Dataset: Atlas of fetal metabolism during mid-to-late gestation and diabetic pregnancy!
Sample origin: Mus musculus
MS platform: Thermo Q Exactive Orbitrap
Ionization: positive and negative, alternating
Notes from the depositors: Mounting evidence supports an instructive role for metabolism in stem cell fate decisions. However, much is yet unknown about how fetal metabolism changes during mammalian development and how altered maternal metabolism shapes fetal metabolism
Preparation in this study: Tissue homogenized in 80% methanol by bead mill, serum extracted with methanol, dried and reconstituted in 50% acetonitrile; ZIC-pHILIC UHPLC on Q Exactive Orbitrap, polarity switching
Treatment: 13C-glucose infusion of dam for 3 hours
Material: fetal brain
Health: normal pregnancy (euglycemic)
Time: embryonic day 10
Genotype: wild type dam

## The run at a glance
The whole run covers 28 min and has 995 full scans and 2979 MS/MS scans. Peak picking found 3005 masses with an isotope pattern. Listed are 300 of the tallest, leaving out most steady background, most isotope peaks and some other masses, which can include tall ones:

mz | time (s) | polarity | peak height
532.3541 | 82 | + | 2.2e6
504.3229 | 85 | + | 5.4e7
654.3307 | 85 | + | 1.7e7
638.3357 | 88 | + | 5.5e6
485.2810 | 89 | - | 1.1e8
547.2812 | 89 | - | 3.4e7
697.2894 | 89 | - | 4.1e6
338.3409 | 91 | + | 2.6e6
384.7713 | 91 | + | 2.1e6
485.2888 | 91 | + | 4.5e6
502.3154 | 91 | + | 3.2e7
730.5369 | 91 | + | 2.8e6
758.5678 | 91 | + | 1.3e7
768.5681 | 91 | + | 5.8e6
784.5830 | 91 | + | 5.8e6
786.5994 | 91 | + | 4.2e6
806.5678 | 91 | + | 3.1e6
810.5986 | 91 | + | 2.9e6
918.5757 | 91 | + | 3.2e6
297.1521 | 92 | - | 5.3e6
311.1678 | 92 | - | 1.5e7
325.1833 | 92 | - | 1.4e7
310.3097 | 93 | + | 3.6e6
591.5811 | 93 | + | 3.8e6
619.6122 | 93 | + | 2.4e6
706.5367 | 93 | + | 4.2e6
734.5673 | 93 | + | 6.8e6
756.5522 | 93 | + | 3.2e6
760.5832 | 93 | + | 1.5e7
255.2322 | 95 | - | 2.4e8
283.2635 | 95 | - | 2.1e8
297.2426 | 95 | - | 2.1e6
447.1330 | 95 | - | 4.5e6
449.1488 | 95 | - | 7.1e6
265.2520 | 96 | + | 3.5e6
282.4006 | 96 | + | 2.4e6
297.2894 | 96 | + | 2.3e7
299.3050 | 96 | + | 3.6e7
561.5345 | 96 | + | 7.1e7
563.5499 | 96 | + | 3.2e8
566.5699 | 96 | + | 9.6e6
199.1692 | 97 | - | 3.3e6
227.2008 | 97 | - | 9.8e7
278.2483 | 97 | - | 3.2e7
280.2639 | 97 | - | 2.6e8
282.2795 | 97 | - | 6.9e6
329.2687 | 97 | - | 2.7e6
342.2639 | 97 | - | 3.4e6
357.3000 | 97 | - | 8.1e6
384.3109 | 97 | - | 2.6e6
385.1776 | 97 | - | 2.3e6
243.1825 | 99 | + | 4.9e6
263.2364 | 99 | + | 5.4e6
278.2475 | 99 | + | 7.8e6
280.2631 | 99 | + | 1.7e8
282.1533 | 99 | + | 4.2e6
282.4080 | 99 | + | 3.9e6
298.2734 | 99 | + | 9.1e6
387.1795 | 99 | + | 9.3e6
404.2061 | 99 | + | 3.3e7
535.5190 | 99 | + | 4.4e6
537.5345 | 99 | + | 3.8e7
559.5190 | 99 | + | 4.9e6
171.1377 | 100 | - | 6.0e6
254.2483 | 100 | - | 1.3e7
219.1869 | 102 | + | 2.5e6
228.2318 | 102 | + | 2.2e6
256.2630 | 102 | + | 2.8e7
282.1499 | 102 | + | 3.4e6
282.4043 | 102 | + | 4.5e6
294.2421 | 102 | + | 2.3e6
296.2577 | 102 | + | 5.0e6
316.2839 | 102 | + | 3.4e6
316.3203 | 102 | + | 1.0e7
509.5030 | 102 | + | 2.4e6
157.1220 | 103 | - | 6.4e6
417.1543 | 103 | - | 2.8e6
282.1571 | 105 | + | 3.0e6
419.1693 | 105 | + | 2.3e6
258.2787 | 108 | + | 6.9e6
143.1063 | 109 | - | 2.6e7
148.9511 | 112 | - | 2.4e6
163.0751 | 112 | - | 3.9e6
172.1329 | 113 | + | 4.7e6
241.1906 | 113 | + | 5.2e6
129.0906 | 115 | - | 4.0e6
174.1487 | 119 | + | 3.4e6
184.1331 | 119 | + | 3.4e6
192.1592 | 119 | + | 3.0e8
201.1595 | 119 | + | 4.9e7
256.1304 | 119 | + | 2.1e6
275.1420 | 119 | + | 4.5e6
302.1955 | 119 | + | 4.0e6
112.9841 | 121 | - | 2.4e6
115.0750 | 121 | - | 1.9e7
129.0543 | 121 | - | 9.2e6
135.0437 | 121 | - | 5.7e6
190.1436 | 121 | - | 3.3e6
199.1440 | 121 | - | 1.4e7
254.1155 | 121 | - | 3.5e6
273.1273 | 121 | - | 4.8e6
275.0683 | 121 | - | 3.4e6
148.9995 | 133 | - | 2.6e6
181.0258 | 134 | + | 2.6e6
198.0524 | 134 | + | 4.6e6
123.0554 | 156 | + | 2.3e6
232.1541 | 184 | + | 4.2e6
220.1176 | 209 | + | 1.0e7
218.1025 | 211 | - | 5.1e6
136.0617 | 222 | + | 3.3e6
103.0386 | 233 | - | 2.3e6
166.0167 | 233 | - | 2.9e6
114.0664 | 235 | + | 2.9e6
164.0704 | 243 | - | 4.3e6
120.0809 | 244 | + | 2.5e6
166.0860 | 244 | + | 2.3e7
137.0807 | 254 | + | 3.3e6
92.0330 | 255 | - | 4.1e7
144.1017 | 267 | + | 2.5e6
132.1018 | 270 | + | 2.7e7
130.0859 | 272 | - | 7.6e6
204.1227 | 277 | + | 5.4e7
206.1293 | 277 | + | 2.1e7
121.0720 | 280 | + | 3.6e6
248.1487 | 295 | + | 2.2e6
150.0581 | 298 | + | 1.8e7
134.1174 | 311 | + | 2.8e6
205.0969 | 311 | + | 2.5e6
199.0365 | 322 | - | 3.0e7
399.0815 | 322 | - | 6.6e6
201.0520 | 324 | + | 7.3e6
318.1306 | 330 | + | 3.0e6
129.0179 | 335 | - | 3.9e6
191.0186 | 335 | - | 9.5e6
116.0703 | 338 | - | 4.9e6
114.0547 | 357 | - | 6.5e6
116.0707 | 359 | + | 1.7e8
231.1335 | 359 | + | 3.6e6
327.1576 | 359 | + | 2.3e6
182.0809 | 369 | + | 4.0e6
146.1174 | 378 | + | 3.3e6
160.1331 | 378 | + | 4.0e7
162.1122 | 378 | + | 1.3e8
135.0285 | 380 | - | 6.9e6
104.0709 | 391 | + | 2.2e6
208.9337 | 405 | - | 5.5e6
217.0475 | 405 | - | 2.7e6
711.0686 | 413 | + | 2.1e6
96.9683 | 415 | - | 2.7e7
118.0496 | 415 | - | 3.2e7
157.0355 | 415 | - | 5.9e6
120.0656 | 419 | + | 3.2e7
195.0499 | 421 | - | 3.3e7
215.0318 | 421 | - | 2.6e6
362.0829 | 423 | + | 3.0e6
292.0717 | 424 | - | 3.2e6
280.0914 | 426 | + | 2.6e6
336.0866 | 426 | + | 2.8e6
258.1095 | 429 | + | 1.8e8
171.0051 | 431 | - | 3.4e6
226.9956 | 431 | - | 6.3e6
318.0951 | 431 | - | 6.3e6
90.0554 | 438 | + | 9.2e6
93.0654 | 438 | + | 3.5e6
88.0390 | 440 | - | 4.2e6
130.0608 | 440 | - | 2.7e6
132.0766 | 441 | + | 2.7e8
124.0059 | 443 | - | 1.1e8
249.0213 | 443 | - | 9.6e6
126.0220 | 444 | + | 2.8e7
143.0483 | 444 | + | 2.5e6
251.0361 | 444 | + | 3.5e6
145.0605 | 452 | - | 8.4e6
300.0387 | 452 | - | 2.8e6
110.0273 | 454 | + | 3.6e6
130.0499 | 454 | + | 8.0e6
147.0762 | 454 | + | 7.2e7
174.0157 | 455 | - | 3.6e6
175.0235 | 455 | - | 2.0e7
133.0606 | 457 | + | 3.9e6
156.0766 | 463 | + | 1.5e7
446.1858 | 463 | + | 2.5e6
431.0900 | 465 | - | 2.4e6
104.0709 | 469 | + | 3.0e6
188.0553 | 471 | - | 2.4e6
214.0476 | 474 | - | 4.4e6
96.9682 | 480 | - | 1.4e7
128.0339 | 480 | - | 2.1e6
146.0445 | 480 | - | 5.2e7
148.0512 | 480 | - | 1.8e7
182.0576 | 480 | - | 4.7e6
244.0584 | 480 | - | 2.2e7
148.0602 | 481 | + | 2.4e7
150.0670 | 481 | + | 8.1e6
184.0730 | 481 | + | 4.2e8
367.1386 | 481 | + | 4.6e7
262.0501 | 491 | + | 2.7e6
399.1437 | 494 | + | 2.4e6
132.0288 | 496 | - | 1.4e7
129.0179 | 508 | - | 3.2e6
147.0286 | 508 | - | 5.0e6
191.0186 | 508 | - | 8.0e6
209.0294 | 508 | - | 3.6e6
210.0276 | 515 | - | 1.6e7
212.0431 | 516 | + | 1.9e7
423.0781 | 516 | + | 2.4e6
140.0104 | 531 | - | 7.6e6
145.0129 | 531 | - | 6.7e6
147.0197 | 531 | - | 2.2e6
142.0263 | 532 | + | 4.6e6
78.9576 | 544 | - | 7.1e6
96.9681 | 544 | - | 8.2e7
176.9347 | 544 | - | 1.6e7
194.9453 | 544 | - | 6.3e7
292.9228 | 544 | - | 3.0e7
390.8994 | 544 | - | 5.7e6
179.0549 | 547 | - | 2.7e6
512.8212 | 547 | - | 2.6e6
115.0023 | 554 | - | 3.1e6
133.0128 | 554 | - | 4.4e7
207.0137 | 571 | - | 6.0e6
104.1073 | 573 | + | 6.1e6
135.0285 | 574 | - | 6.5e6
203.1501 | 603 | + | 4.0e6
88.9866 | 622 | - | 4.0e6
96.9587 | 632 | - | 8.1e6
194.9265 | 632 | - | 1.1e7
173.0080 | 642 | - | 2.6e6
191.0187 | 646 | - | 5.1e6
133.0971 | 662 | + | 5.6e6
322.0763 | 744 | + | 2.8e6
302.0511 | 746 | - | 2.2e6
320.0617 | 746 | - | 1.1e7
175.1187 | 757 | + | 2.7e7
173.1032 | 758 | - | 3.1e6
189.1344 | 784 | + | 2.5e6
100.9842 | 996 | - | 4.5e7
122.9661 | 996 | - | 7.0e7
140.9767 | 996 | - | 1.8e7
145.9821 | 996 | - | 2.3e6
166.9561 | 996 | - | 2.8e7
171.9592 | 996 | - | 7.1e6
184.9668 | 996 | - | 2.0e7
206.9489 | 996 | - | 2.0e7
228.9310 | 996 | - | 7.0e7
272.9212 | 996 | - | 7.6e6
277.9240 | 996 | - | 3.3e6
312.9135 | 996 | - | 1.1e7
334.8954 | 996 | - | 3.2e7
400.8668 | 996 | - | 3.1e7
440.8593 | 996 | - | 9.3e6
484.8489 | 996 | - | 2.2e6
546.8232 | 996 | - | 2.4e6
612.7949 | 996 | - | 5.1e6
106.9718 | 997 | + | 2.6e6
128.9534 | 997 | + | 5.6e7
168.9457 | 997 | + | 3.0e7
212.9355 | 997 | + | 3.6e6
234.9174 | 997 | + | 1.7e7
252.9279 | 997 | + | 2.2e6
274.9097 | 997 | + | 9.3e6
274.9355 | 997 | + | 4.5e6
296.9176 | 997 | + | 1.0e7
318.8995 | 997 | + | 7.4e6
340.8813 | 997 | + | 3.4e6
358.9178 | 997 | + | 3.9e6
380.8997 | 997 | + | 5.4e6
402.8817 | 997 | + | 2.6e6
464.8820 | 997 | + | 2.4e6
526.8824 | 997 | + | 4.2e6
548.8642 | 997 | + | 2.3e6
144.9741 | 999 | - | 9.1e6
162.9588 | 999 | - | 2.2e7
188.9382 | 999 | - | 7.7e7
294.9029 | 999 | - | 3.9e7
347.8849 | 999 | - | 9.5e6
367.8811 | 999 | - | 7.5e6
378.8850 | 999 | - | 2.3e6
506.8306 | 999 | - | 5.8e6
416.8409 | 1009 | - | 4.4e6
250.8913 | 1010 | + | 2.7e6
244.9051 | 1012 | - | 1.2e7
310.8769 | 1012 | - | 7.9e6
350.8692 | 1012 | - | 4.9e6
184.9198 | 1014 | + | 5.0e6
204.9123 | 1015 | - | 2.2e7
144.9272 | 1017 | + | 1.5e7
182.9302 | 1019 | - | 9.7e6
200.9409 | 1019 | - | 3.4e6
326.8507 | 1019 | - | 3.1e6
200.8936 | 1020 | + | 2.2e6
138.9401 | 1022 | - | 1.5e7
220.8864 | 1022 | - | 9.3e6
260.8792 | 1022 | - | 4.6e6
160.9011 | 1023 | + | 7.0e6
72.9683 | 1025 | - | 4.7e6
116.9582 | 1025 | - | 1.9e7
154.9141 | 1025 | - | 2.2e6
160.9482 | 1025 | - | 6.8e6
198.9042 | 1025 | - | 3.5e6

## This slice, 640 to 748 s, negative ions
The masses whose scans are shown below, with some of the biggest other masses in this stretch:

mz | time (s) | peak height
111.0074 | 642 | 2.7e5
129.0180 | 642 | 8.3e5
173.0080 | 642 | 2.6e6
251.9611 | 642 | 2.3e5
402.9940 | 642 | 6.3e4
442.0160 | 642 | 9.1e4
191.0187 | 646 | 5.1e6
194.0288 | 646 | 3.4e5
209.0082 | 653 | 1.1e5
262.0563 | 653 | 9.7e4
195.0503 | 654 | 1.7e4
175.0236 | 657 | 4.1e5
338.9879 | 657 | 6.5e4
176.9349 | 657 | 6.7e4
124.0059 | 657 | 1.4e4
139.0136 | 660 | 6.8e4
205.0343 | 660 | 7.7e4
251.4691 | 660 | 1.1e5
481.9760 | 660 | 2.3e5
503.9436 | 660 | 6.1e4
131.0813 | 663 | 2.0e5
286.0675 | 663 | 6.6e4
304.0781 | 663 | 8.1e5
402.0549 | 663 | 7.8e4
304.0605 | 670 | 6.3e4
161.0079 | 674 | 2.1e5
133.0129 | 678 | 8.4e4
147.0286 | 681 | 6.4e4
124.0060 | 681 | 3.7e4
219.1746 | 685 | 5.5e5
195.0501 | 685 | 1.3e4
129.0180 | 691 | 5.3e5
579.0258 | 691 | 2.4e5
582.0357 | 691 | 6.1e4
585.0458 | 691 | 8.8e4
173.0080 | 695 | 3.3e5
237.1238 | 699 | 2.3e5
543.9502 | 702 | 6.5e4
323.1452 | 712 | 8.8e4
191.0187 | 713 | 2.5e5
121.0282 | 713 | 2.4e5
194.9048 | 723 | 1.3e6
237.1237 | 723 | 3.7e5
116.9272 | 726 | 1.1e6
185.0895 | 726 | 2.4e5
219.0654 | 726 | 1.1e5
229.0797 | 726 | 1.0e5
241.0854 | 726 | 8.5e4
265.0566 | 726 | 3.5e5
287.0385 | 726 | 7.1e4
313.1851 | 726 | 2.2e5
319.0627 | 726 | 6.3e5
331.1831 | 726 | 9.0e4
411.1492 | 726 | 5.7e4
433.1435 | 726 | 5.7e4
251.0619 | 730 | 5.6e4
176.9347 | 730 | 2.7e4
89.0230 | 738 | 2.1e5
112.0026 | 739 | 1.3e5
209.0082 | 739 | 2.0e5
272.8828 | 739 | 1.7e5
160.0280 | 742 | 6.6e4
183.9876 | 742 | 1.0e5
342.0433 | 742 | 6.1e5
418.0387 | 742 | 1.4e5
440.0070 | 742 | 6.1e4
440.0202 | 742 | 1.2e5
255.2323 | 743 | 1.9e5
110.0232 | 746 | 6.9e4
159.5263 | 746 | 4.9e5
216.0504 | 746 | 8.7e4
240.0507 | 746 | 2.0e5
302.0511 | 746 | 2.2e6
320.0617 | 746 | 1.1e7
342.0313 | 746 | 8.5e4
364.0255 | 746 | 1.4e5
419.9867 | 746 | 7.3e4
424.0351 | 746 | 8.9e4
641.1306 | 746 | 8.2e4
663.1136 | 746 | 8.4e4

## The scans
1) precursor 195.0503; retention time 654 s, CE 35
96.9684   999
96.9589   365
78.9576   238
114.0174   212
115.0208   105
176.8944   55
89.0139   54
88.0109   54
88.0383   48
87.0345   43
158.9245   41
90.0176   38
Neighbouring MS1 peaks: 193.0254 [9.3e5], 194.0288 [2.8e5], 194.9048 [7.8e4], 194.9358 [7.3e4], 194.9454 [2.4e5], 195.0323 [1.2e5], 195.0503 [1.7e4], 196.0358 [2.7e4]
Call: Best ion formula, uncertain: C6H11O7-. Some main peaks are unassigned, so the spectrum may be mixed. The spectrum may be mixed.

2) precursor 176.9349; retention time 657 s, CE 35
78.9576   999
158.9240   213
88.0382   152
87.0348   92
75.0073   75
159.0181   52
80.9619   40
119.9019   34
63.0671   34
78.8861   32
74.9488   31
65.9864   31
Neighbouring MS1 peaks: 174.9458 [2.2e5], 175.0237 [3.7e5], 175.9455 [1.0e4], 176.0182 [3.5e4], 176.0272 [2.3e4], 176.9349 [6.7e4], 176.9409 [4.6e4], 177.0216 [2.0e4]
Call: Likely inorganic or metal-containing ion. (p = 0.80) The spectrum may be mixed.

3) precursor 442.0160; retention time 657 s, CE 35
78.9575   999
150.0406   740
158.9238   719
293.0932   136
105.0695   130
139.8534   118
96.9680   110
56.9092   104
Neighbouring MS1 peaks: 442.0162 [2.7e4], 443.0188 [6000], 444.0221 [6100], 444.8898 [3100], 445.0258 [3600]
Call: [M-H]- of C10H15N5O11P2, probably Guanosine diphosphate, Nc1nc(=O)c2ncn(C3OC(COP(=O)(O)OP(=O)(O)O)C(O)C3O)c2[nH]1. Some main peaks are unassigned, so the spectrum may be mixed.

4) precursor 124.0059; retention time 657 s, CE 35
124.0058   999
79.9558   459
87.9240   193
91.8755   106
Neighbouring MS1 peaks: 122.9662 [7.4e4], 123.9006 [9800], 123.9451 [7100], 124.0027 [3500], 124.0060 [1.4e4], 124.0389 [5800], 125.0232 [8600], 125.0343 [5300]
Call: Likely inorganic or metal-containing ion. This scan alone may not settle the call. (p = 0.78) The spectrum may be mixed.

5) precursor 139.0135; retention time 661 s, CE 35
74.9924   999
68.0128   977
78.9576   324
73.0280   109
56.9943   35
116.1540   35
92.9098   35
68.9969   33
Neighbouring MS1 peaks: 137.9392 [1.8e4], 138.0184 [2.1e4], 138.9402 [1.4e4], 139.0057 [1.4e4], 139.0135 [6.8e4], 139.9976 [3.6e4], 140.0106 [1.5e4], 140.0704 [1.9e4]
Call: Likely inorganic or metal-containing ion. This scan alone may not settle the call. (p = 0.76)

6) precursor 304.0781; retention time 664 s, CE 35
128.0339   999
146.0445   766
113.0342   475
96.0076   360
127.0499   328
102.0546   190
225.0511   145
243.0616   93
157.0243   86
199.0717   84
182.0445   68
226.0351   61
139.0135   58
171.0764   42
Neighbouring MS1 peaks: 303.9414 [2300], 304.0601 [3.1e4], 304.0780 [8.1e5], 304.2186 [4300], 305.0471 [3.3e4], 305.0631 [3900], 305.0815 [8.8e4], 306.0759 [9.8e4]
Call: C10H14N3O8-; most likely C10H15N3O8 as [M-H]-. No structure assigned.

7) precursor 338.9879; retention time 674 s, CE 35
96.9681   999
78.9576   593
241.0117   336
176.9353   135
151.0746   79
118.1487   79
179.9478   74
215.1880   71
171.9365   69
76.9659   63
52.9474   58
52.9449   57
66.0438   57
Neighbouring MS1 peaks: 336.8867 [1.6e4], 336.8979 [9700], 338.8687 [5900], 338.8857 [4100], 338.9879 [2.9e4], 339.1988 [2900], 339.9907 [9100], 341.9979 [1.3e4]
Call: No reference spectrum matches. No formula scored well. Neutral losses: H3PO4 to 241.0117, C6H10O5 to 176.9353.

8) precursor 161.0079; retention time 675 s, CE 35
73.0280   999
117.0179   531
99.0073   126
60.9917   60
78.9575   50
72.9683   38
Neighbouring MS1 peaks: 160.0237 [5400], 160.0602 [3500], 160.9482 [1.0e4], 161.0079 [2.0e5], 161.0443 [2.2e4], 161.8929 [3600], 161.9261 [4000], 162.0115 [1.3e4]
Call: The ion is C5H5O6-. This scan alone may not settle the call.

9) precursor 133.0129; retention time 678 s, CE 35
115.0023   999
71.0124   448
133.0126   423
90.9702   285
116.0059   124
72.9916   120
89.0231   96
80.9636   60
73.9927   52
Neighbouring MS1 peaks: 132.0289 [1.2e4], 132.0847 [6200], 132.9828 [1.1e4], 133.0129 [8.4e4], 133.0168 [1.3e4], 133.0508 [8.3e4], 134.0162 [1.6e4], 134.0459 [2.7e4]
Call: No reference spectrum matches. No formula scored well. Neutral losses: H2O to 115.0023. The spectrum may be mixed.

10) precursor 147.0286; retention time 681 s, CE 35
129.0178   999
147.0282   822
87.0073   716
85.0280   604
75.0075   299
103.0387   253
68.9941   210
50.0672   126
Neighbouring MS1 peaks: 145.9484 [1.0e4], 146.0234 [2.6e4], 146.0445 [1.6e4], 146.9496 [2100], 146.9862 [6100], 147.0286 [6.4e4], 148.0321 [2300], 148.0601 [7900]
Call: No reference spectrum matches. No formula scored well. Neutral losses: H2O to 129.0178, CO2 to 103.0387, C2H4O2 to 87.0073.

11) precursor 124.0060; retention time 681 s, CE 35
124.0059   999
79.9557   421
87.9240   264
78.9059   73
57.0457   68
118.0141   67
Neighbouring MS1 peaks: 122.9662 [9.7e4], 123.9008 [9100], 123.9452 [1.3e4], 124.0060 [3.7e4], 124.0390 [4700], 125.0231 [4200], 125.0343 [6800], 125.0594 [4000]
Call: Likely inorganic or metal-containing ion. (p = 0.65)

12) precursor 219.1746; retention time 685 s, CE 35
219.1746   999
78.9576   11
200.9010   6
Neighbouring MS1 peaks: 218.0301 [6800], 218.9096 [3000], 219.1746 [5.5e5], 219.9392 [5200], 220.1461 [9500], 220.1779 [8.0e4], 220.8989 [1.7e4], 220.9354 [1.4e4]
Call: Best ion formula, uncertain: C15H23O-. This scan alone may not settle the call.

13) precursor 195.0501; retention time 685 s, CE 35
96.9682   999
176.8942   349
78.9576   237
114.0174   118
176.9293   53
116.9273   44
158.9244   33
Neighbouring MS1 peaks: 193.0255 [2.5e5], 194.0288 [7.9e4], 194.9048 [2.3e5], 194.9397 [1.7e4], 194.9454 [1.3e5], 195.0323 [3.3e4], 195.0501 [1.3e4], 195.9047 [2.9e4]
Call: Best ion formula, uncertain: C6H11O7-. Some main peaks are unassigned, so the spectrum may be mixed. The spectrum may be mixed.

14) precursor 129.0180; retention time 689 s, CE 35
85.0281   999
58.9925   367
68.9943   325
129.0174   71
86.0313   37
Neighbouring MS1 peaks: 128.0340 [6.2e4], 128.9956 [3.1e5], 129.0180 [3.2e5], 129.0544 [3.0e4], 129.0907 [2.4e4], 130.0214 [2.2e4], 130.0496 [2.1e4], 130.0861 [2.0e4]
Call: Best ion formula, uncertain: C5H5O4-. The spectrum may be mixed.

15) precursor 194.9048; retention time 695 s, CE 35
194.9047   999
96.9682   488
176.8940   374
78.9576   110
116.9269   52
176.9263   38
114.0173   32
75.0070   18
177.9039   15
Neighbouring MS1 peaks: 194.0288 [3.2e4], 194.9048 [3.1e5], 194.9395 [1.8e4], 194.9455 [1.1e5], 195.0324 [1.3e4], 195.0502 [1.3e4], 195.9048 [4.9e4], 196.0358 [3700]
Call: Likely inorganic or metal-containing ion. (p = 0.80)

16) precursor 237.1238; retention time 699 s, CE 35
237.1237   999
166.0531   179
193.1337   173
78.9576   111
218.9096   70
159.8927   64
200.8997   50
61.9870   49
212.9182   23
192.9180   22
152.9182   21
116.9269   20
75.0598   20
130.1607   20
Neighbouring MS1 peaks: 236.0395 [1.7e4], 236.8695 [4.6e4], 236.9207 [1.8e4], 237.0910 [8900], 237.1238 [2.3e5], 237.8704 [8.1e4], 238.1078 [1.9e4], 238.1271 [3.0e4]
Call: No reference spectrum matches. No formula scored well. Neutral losses: CO2 to 193.1337.

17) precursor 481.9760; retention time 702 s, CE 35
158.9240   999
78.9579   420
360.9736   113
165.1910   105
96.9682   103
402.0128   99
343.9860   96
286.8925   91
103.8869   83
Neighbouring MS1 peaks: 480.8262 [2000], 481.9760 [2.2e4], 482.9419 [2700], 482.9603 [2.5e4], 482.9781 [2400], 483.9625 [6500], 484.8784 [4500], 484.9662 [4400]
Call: Best ion formula, uncertain: C9H15N3O14P3-. Some main peaks are unassigned, so the spectrum may be mixed.

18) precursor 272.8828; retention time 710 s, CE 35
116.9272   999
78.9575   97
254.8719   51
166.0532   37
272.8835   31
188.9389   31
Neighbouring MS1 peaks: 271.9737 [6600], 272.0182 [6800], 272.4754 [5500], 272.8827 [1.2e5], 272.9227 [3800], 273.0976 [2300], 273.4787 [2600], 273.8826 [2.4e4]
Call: Likely inorganic or metal-containing ion. (p = 0.80)

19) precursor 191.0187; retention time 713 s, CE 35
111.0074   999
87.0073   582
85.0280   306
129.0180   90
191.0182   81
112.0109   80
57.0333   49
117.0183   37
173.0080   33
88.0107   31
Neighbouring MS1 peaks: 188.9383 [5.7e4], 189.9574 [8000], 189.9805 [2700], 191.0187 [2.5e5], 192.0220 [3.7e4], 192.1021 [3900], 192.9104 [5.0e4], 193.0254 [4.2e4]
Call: The ion is C6H7O7-. This scan alone may not settle the call.

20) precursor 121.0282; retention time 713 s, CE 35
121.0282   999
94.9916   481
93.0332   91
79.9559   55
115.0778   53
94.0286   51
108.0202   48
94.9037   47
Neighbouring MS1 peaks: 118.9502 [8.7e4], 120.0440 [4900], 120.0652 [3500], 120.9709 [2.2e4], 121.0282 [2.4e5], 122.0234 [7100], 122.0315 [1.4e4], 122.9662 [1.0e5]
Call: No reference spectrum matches. No formula scored well. Neutral losses: CO to 93.0332. Fragments with one fitting formula: 108.0202 C4H2N3O-.

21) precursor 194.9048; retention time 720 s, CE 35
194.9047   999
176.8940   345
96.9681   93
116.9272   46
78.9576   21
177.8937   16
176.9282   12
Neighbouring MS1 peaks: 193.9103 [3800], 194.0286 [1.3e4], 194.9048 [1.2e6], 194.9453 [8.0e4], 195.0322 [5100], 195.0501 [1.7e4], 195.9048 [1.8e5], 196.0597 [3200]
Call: Likely inorganic or metal-containing ion. (p = 0.80)

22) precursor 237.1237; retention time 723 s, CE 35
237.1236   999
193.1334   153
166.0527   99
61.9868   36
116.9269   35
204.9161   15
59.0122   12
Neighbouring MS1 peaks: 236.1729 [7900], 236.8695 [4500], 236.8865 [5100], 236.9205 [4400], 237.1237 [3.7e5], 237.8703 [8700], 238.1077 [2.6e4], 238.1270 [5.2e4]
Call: Best ion formula, uncertain: C12H17N2O3-. This scan alone may not settle the call.

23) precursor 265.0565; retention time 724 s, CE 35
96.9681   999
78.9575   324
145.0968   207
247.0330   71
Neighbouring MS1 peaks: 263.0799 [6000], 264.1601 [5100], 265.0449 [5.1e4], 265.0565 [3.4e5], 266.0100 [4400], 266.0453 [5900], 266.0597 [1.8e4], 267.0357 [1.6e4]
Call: Likely inorganic or metal-containing ion. (p = 0.80)

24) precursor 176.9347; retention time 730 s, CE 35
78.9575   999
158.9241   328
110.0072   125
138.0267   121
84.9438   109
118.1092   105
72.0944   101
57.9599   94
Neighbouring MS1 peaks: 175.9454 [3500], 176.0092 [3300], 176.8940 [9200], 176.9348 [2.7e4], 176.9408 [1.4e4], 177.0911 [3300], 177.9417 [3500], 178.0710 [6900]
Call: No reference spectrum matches. No formula scored well. Neutral losses: H2O to 158.9241, H3PO4 to 78.9575. The spectrum may be mixed.

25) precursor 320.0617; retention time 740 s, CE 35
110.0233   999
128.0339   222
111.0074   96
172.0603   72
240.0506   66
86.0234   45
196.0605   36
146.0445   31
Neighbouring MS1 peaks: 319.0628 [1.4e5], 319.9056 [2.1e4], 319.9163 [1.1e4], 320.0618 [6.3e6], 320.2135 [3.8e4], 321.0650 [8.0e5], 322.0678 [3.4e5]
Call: Best ion formula, uncertain: C11H14NO10-. Another ion of the same compound would help confirm this.

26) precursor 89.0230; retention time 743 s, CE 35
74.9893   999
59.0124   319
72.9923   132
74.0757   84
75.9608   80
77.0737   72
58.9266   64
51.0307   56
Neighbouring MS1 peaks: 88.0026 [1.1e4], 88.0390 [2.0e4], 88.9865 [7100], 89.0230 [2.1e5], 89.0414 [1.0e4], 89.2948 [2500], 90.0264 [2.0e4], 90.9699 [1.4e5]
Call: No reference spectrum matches. No formula scored well. Neutral losses: CH2O to 59.0124. Fragments with one fitting formula: 72.9923 C2HO3-.

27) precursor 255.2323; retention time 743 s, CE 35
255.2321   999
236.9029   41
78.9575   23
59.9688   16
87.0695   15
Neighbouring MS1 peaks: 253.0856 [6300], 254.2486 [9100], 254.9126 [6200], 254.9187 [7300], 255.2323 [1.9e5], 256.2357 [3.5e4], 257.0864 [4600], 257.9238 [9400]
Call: The ion is C16H31O2-.

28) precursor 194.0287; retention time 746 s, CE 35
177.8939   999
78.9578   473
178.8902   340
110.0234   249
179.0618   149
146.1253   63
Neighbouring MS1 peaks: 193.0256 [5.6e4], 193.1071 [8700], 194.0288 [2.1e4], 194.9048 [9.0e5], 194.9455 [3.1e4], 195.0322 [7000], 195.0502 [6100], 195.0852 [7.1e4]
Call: Likely inorganic or metal-containing ion. (p = 0.80)

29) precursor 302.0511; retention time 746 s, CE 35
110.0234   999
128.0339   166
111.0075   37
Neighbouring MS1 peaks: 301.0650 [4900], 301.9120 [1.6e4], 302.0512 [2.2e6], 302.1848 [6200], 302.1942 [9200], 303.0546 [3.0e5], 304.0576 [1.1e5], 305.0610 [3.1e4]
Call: The ion is C11H12NO9-. Another ion of the same compound would help confirm this.

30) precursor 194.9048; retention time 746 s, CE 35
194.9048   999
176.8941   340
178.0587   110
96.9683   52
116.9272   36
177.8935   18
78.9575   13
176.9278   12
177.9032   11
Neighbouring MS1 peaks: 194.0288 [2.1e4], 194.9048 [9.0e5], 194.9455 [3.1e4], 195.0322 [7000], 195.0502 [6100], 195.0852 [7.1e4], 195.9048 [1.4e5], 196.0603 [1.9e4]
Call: Likely inorganic or metal-containing ion. (p = 0.80)

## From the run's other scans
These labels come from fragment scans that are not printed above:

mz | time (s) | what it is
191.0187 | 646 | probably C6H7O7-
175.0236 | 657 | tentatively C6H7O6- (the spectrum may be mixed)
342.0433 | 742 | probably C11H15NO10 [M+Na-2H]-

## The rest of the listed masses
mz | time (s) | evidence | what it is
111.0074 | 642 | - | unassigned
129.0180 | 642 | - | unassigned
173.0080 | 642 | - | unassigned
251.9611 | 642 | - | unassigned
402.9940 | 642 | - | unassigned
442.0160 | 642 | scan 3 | likely Guanosine diphosphate, C10H15N5O11P2 [M-H]- (the spectrum may be mixed)
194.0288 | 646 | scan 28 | probably an inorganic or metal-containing ion
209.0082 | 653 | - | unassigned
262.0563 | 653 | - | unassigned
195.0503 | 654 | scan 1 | tentatively C6H11O7- (the spectrum may be mixed)
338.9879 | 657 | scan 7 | unassigned
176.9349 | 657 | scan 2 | probably an inorganic or metal-containing ion
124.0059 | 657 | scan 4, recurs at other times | probably an inorganic or metal-containing ion (perhaps background, or a peak's tail)
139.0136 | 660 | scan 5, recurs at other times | probably an inorganic or metal-containing ion (perhaps background, or a peak's tail)
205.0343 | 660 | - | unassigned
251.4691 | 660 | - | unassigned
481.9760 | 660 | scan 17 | tentatively C9H15N3O14P3- (the spectrum may be mixed)
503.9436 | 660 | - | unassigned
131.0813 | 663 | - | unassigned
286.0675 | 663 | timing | probably [M-H-H2O]- of the molecule that gives 304.0781 (C10H15N3O8)
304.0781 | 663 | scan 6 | probably C10H15N3O8 [M-H]-
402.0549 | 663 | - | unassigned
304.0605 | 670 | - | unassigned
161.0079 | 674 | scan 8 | probably C5H5O6-
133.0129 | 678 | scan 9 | unassigned
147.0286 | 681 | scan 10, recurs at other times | unassigned (perhaps background, or a peak's tail)
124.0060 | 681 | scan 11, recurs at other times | probably an inorganic or metal-containing ion (perhaps background, or a peak's tail)
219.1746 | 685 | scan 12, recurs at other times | tentatively C15H23O- (perhaps background, or a peak's tail)
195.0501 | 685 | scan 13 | tentatively C6H11O7- (the spectrum may be mixed)
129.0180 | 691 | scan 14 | tentatively C5H5O4- (the spectrum may be mixed)
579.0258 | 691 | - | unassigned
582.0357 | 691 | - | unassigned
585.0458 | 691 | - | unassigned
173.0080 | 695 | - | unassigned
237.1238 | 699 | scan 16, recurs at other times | unassigned (perhaps background, or a peak's tail)
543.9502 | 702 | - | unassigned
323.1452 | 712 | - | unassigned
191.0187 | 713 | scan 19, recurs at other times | probably C6H7O7- (perhaps background, or a peak's tail)
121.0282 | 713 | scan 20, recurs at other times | unassigned (perhaps background, or a peak's tail)
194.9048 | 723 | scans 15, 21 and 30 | probably an inorganic or metal-containing ion
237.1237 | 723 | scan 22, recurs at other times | tentatively C12H17N2O3- (perhaps background, or a peak's tail)
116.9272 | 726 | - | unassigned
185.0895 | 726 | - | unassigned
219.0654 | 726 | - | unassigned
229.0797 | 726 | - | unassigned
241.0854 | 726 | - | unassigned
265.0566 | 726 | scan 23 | probably an inorganic or metal-containing ion
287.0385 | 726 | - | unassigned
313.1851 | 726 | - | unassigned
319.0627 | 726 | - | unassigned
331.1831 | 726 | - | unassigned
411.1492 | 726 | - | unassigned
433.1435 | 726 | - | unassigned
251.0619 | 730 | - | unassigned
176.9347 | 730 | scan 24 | unassigned
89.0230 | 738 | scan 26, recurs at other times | unassigned (perhaps background, or a peak's tail)
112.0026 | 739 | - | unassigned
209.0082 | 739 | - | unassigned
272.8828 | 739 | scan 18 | probably an inorganic or metal-containing ion
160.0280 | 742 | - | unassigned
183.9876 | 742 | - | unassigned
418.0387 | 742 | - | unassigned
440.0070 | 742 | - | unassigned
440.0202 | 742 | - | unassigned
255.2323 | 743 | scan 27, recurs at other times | probably C16H31O2- (perhaps background, or a peak's tail)
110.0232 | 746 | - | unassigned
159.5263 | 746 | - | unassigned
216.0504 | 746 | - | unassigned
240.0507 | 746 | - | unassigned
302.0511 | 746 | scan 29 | probably C11H12NO9-
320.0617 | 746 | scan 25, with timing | probably [M-H]- of the molecule that gives 342.0433 (C11H15NO10)
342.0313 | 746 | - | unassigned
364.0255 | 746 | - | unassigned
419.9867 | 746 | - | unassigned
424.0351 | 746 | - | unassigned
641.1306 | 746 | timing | probably [2M-H]- of the molecule that gives 342.0433 (C11H15NO10)
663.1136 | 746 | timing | probably [2M+Na-2H]- of the molecule that gives 342.0433 (C11H15NO10)

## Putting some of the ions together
- At 663 s, 2 masses probably come from one molecule, C10H15N3O8: 304.0781 [M-H]- and 286.0675 [M-H-H2O]-.
- At 742 s, 4 masses probably come from one molecule, C11H15NO10: 342.0433 [M+Na-2H]-, 320.0617 [M-H]-, 641.1306 [2M-H]- and 663.1136 [2M+Na-2H]-.